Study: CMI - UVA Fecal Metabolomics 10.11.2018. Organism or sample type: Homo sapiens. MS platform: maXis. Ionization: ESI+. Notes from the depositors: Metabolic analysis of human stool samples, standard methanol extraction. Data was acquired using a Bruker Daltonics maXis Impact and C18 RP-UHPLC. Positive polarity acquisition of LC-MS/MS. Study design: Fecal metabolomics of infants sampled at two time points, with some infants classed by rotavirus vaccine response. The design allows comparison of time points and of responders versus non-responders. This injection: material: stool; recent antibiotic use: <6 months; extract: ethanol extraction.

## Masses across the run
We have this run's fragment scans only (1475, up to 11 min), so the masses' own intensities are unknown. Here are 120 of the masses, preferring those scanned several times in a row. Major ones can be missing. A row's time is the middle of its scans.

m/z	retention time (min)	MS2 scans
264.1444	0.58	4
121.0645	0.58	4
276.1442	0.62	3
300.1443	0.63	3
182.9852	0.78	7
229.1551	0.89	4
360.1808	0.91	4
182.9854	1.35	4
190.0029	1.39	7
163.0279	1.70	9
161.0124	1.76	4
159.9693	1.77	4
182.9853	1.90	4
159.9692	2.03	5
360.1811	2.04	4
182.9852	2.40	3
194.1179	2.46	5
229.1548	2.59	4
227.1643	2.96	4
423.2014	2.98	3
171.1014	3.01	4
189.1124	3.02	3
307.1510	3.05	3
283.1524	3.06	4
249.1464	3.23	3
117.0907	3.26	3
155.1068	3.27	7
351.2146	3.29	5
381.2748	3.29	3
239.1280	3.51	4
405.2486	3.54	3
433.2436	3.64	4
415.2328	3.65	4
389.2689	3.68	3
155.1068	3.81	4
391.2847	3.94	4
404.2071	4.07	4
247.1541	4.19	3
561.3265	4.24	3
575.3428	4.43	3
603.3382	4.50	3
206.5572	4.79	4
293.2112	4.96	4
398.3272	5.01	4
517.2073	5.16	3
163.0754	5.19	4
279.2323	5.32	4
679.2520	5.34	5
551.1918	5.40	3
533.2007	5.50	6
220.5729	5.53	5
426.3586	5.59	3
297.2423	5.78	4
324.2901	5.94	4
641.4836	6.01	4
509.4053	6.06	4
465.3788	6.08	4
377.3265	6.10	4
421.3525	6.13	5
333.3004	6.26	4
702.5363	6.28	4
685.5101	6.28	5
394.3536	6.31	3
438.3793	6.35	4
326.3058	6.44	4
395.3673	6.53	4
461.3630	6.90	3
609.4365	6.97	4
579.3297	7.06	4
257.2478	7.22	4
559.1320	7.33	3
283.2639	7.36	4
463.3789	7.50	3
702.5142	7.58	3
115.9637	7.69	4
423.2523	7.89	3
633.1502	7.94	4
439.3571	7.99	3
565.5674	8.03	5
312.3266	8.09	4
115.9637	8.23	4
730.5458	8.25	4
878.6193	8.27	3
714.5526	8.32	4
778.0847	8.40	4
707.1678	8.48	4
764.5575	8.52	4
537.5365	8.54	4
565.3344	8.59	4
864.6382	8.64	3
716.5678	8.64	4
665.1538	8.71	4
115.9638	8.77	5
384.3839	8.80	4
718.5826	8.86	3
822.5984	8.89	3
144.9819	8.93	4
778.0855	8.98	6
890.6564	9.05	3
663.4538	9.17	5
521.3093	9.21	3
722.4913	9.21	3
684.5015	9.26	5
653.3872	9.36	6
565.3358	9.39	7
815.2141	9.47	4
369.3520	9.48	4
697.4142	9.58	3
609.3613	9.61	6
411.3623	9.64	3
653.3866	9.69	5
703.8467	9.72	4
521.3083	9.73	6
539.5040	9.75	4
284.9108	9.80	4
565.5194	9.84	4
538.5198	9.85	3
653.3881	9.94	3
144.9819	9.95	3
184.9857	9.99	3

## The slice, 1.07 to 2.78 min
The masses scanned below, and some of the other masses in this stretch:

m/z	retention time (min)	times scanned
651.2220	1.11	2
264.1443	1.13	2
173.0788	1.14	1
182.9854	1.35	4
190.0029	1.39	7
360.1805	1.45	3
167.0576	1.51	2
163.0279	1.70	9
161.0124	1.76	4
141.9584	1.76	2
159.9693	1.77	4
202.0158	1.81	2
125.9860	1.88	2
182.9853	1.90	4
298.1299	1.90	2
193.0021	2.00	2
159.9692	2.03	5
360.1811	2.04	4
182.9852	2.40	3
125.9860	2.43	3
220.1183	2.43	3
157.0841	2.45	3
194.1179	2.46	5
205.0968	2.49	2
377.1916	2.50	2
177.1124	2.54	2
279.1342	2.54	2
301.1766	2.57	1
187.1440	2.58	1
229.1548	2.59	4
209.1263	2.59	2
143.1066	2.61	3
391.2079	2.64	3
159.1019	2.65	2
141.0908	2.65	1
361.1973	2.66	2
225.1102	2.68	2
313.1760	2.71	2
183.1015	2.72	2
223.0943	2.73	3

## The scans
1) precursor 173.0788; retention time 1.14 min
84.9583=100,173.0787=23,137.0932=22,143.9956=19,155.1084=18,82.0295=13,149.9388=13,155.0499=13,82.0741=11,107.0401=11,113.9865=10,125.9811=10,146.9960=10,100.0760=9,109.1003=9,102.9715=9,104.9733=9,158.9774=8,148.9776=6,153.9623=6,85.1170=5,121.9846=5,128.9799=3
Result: Likely inorganic or metal-containing ion. This scan alone may not settle the call.

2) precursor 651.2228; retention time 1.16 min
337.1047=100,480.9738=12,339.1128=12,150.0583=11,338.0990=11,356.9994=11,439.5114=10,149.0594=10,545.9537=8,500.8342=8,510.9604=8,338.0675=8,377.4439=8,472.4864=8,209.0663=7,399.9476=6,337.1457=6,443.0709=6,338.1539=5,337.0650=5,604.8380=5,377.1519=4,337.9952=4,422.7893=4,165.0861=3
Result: Best ion formula, uncertain: C36H36NaO10+. This scan alone may not settle the call.
Peaks: 377.1519: C25H22NaO2+ | 338.0990: C16H18O8+• | 337.1047: C18H18NaO5+ | 209.0663: C7H13O7+ | 149.0594: C9H9O2+

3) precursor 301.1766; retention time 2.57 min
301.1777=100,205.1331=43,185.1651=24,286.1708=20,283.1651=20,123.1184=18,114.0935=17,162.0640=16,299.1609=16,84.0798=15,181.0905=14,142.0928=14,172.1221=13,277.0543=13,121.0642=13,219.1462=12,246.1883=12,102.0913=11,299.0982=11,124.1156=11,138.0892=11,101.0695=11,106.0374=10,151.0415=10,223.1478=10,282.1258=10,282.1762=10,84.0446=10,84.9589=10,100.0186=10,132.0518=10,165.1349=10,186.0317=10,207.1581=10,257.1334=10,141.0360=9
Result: Neutral losses: H2O to 283.1651. By mass alone: 102.0913 C5H12NO+, 84.0446 C4H6NO+. Often a marker: 84.0446 (glutamate or glutamine fragment); isomers are possible.

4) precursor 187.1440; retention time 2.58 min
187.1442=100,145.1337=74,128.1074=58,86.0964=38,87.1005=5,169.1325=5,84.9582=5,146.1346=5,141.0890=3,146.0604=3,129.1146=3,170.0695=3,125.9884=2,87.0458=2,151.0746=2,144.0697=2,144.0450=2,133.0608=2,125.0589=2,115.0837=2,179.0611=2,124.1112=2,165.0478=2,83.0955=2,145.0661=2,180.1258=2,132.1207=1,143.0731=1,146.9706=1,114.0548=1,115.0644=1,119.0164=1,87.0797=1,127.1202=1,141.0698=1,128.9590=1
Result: [M+H]+ of C9H18N2O2; a weak lead is N-(5-acetamidopentyl)acetamide, CC(=O)NCCCCCNC(C)=O or something close to it. This scan alone may not settle the call.
Ranked candidates for C9H18N2O2 [M+H]+: N-(5-acetamidopentyl)acetamide, CC(=O)NCCCCCNC(C)=O, p=0.46 | none of these, p=0.54
Peaks: 187.1442: C9H19N2O2+ (precursor) | 145.1337: C7H17N2O+ loss of C2H2O | 128.1074: C7H14NO+ loss of C2H5NO | 86.0964: C5H12N+

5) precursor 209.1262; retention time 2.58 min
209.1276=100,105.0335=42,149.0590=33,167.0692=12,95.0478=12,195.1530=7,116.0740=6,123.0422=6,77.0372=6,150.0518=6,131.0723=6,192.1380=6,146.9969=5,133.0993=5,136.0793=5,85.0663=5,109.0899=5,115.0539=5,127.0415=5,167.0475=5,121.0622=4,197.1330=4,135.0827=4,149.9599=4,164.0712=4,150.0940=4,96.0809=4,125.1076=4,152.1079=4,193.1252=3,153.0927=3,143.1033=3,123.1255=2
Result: Elutes with scan 4, and together they fit one molecule, C9H18N2O2, as [M+H]+ there and [M+Na]+ here. Going by this scan only: Neutral losses: C3H9N to 150.0518. By mass alone: 125.1076 C7H13N2+, 96.0809 C6H10N+.

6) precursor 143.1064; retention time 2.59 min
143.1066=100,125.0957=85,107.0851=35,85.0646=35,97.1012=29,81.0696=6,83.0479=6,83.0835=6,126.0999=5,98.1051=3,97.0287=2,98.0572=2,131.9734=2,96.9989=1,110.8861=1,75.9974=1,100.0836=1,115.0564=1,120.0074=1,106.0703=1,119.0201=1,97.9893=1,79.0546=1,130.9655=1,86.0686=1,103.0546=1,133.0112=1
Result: Likely formula C8H14O2 ([M+H]+, ion C8H15O2+).
Peaks: 143.1066: C8H15O2+ (precursor) | 125.0957: C8H13O+ loss of H2O | 107.0851: C8H11+ loss of 2 H2O | 97.1012: C7H13+ loss of CH2O2 | 85.0646: C5H9O+ loss of C3H6O | 81.0696: C6H9+ loss of C2H6O2

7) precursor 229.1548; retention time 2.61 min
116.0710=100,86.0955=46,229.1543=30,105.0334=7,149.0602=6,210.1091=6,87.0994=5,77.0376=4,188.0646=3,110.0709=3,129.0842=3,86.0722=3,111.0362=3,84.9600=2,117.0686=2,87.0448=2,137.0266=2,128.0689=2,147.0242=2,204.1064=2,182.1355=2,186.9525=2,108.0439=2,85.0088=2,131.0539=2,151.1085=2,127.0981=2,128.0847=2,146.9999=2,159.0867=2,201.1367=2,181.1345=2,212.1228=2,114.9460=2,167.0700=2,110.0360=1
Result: [M+H]+ of C11H20N2O3; a weak lead is H-Ile-Pro-OH, CCC(C)C(N)C(=O)N1CCCC1C(=O)O or something close to it. Likely class: Carboxylic acids and derivatives.
Ranked candidates for C11H20N2O3 [M+H]+: H-Ile-Pro-OH, CCC(C)C(N)C(=O)N1CCCC1C(=O)O, p=0.19 | Leucylproline, CC(C)CC(N)C(=O)N1CCCC1C(=O)O, p=0.10 | none of these, p=0.71
Peaks: 229.1543: C11H21N2O3+ (precursor) | 116.0710: C5H10NO2+ | 105.0334: C7H5O+ | 86.0955: C5H12N+

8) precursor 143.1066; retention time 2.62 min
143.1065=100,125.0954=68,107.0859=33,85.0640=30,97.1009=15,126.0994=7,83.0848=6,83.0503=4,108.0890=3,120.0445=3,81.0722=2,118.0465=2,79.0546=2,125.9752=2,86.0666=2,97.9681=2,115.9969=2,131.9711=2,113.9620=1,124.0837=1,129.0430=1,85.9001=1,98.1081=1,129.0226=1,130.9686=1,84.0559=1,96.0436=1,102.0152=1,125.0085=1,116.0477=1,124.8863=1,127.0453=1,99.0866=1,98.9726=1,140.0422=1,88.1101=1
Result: Composition C8H15O2+; not identified further. This scan alone may not settle the call.
Peaks: 143.1065: C8H15O2+ (precursor) | 125.0954: C8H13O+ loss of H2O | 107.0859: C8H11+ loss of 2 H2O | 97.1009: C7H13+ loss of CH2O2 | 85.0640: C5H9O+ loss of C3H6O | 83.0848: C6H11+ loss of C2H4O2

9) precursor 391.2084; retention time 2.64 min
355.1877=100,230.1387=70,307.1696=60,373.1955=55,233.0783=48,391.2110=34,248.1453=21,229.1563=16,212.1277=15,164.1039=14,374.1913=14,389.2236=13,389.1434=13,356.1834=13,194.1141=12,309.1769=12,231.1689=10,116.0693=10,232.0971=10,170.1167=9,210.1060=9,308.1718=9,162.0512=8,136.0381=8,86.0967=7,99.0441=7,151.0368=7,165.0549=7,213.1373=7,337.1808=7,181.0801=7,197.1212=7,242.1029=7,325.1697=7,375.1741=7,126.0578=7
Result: Likely formula C17H30N2O8 ([M+H]+, ion C17H31N2O8+). This scan alone may not settle the call.
Ranked candidates for C17H30N2O8 [M+H]+: CC(C)CC(NCC(=O)C(O)C(O)C(O)CO)C(=O)N1CCCC1C(=O)O (in silico), p=0.16 | none of these, p=0.84
Peaks: 391.2110: C17H31N2O8+ (precursor) | 373.1955: C17H29N2O7+ loss of H2O | 355.1877: C17H27N2O6+ loss of 2 H2O | 242.1029: C11H16NO5+ | 230.1387: C11H20NO4+ | 212.1277: C11H18NO3+ | 170.1167: C9H16NO2+ | 165.0549: C9H9O3+ | 99.0441: C5H7O2+ | 86.0967: C5H12N+

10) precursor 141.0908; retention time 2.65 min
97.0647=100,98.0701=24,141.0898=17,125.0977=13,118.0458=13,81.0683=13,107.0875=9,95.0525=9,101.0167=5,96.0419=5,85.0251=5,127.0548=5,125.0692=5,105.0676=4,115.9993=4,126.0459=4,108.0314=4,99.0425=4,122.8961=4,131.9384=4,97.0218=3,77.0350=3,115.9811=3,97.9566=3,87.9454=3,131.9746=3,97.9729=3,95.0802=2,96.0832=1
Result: Composition C8H13O2+; not identified further.
Peaks: 141.0898: C8H13O2+ (precursor) | 97.0647: C6H9O+ loss of C2H4O

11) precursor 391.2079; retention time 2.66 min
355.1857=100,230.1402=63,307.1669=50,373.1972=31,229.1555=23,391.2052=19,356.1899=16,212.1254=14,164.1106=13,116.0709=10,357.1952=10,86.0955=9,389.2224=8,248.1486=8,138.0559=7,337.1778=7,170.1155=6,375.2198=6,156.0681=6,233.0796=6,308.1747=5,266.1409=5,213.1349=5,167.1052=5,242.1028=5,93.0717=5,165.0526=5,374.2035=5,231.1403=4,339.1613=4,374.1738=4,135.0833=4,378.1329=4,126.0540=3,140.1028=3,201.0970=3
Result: Likely formula C17H30N2O8 ([M+H]+, ion C17H31N2O8+). Likely class: Carboxylic acids and derivatives. This scan alone may not settle the call.
Ranked candidates for C17H30N2O8 [M+H]+: CC(C)CC(NCC(=O)C(O)C(O)C(O)CO)C(=O)N1CCCC1C(=O)O (in silico), p=0.13 | none of these, p=0.87
Peaks: 391.2052: C17H31N2O8+ (precursor) | 373.1972: C17H29N2O7+ loss of H2O | 355.1857: C17H27N2O6+ loss of 2 H2O | 248.1486: C11H22NO5+ | 242.1028: C11H16NO5+ | 229.1555: C11H21N2O3+ | 138.0559: C7H8NO2+ | 116.0709: C5H10NO2+ | 86.0955: C5H12N+

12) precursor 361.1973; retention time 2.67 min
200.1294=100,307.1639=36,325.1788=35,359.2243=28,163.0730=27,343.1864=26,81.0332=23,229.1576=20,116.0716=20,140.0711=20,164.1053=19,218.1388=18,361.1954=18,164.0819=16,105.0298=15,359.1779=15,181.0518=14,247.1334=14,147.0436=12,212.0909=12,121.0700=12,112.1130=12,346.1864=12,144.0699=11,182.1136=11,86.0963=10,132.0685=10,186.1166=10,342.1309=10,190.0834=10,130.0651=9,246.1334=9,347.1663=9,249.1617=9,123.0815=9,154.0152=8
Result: Best ion formula, uncertain: C16H29N2O7+. This scan alone may not settle the call.

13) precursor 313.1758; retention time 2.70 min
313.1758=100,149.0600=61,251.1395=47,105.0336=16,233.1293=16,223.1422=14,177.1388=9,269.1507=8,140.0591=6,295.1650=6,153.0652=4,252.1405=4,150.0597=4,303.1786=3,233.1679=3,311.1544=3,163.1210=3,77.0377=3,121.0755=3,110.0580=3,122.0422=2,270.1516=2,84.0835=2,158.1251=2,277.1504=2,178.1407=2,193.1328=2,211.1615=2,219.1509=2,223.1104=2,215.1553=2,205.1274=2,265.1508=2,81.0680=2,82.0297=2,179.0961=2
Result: Best formula C15H24N2O5 as [M+H]+; not identified further.
Peaks: 313.1758: C15H25N2O5+ (precursor) | 295.1650: C15H23N2O4+ loss of H2O | 269.1507: C13H21N2O4+ loss of C2H4O | 251.1395: C13H19N2O3+ loss of C2H6O2 | 233.1293: C13H17N2O2+ | 177.1388: C11H17N2+ | 153.0652: C7H9N2O2+ | 149.0600: C9H9O2+ | 121.0755: C7H9N2+ | 105.0336: C7H5O+ | 77.0377: C6H5+

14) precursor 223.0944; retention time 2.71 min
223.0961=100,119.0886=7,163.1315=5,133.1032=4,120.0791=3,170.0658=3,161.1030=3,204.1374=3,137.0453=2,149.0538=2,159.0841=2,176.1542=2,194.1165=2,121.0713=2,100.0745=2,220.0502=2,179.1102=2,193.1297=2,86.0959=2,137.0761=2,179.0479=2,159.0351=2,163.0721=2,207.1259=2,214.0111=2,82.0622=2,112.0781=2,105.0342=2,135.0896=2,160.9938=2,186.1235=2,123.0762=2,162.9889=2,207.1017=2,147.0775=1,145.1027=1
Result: Neutral losses: C2H4O2 to 163.0721. By mass alone: 86.0959 C5H12N+. Often a marker: 86.0959 (leucine or isoleucine immonium); isomers are possible.

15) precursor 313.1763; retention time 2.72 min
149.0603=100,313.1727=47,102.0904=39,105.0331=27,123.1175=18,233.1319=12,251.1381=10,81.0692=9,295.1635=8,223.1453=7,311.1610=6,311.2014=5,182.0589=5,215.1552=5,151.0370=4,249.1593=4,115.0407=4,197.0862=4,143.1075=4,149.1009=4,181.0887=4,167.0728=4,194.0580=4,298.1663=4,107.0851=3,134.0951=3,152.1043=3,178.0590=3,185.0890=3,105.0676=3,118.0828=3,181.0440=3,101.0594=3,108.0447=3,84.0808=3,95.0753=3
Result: Best ion formula, uncertain: C15H25N2O5+. This ion alone may not settle the call.
Peaks: 313.1727: C15H25N2O5+ (precursor) | 251.1381: C13H19N2O3+ loss of C2H6O2 | 249.1593: C14H21N2O2+ loss of CH2O2 + H2O | 215.1552: C14H19N2+ | 149.0603: C9H9O2+ | 143.1075: C8H15O2+ | 123.1175: C9H15+ | 105.0331: C7H5O+ | 102.0904: C5H12NO+ | 81.0692: C6H9+

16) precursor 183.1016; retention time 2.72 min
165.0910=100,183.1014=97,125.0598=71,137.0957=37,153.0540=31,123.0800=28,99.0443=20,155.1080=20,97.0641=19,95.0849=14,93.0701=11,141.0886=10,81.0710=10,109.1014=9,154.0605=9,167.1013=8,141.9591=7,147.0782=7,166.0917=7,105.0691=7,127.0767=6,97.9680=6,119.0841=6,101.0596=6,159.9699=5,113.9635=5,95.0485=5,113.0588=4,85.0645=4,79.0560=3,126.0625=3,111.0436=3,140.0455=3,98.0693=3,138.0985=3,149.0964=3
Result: Likely formula C10H14O3 ([M+H]+, ion C10H15O3+).
Peaks: 183.1014: C10H15O3+ (precursor) | 165.0910: C10H13O2+ loss of H2O | 153.0540: C8H9O3+ loss of C2H6 | 137.0957: C9H13O+ loss of CH2O2 | 125.0598: C7H9O2+ loss of C3H6O | 123.0800: C8H11O+ loss of C2H4O2 | 109.1014: C8H13+ loss of C2H2O3 | 105.0691: C8H9+ loss of C2H6O3 | 101.0596: C5H9O2+ loss of C5H6O | 99.0443: C5H7O2+ loss of C5H8O | 97.0641: C6H9O+ loss of C4H6O2 | 95.0849: C7H11+ loss of C3H4O3 | 95.0485: C6H7O+ loss of C4H8O2 | 93.0701: C7H9+ loss of C3H6O3

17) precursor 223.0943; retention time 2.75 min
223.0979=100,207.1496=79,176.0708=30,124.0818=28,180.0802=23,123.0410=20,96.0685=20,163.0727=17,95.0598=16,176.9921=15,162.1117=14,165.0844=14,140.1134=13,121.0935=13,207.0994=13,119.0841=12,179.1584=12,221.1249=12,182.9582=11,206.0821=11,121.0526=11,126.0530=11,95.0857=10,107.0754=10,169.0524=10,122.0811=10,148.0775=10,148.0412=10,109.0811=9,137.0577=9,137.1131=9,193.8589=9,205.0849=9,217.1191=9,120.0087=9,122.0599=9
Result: Neutral losses: H2O to 205.0849, C2H4O2 to 163.0727. By mass alone: 122.0811 C4H12NO3+, 95.0857 C7H11+, 95.0598 C5H7N2+.

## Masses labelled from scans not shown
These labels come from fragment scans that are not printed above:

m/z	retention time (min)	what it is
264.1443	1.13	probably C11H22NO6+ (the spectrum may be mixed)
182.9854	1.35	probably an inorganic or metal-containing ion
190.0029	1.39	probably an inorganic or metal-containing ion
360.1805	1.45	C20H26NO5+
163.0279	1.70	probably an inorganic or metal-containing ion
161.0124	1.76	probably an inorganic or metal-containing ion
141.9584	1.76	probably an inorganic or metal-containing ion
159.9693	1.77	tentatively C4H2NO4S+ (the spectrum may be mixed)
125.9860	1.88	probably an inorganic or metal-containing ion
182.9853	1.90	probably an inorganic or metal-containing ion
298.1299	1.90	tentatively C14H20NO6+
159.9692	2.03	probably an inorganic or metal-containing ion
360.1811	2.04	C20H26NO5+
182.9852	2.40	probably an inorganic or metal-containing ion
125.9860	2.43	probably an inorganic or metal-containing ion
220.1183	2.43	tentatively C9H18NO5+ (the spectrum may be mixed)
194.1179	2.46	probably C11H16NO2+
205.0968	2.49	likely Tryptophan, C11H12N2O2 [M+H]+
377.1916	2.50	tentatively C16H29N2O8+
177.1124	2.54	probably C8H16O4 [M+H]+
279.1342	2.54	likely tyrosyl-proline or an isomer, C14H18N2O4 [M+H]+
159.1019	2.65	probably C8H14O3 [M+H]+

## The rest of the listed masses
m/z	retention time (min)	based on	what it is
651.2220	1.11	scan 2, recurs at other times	tentatively C36H36NaO10+ (perhaps background, or a peak's tail)
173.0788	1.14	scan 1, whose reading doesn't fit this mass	unknown
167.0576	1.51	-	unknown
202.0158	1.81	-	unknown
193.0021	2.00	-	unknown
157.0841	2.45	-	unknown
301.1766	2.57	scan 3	unknown
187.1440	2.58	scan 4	tentatively N-(5-acetamidopentyl)acetamide or an isomer, C9H18N2O2 [M+H]+
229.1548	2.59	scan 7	tentatively H-Ile-Pro-OH or an isomer, C11H20N2O3 [M+H]+
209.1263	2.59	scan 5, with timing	probably [M+Na]+ of the molecule that gives 187.1440 (tentatively N-(5-acetamidopentyl)acetamide or an isomer)
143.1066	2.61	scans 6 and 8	probably C8H14O2 [M+H]+
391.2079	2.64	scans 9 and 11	probably C17H30N2O8 [M+H]+
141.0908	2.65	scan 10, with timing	probably [M+H-H2O]+ of the molecule that gives 159.1019 (C8H14O3)
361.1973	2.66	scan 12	tentatively C16H29N2O7+
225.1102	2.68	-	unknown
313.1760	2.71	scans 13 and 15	probably C15H24N2O5 [M+H]+
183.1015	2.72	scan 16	probably C10H14O3 [M+H]+
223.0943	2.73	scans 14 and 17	unknown

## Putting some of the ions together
- At 2.58 min, 2 masses probably come from one molecule, tentatively N-(5-acetamidopentyl)acetamide or an isomer (C9H18N2O2): 187.1440 [M+H]+ and 209.1263 [M+Na]+.
- At 2.65 min, 2 masses probably come from one molecule, C8H14O3: 159.1019 [M+H]+ and 141.0908 [M+H-H2O]+.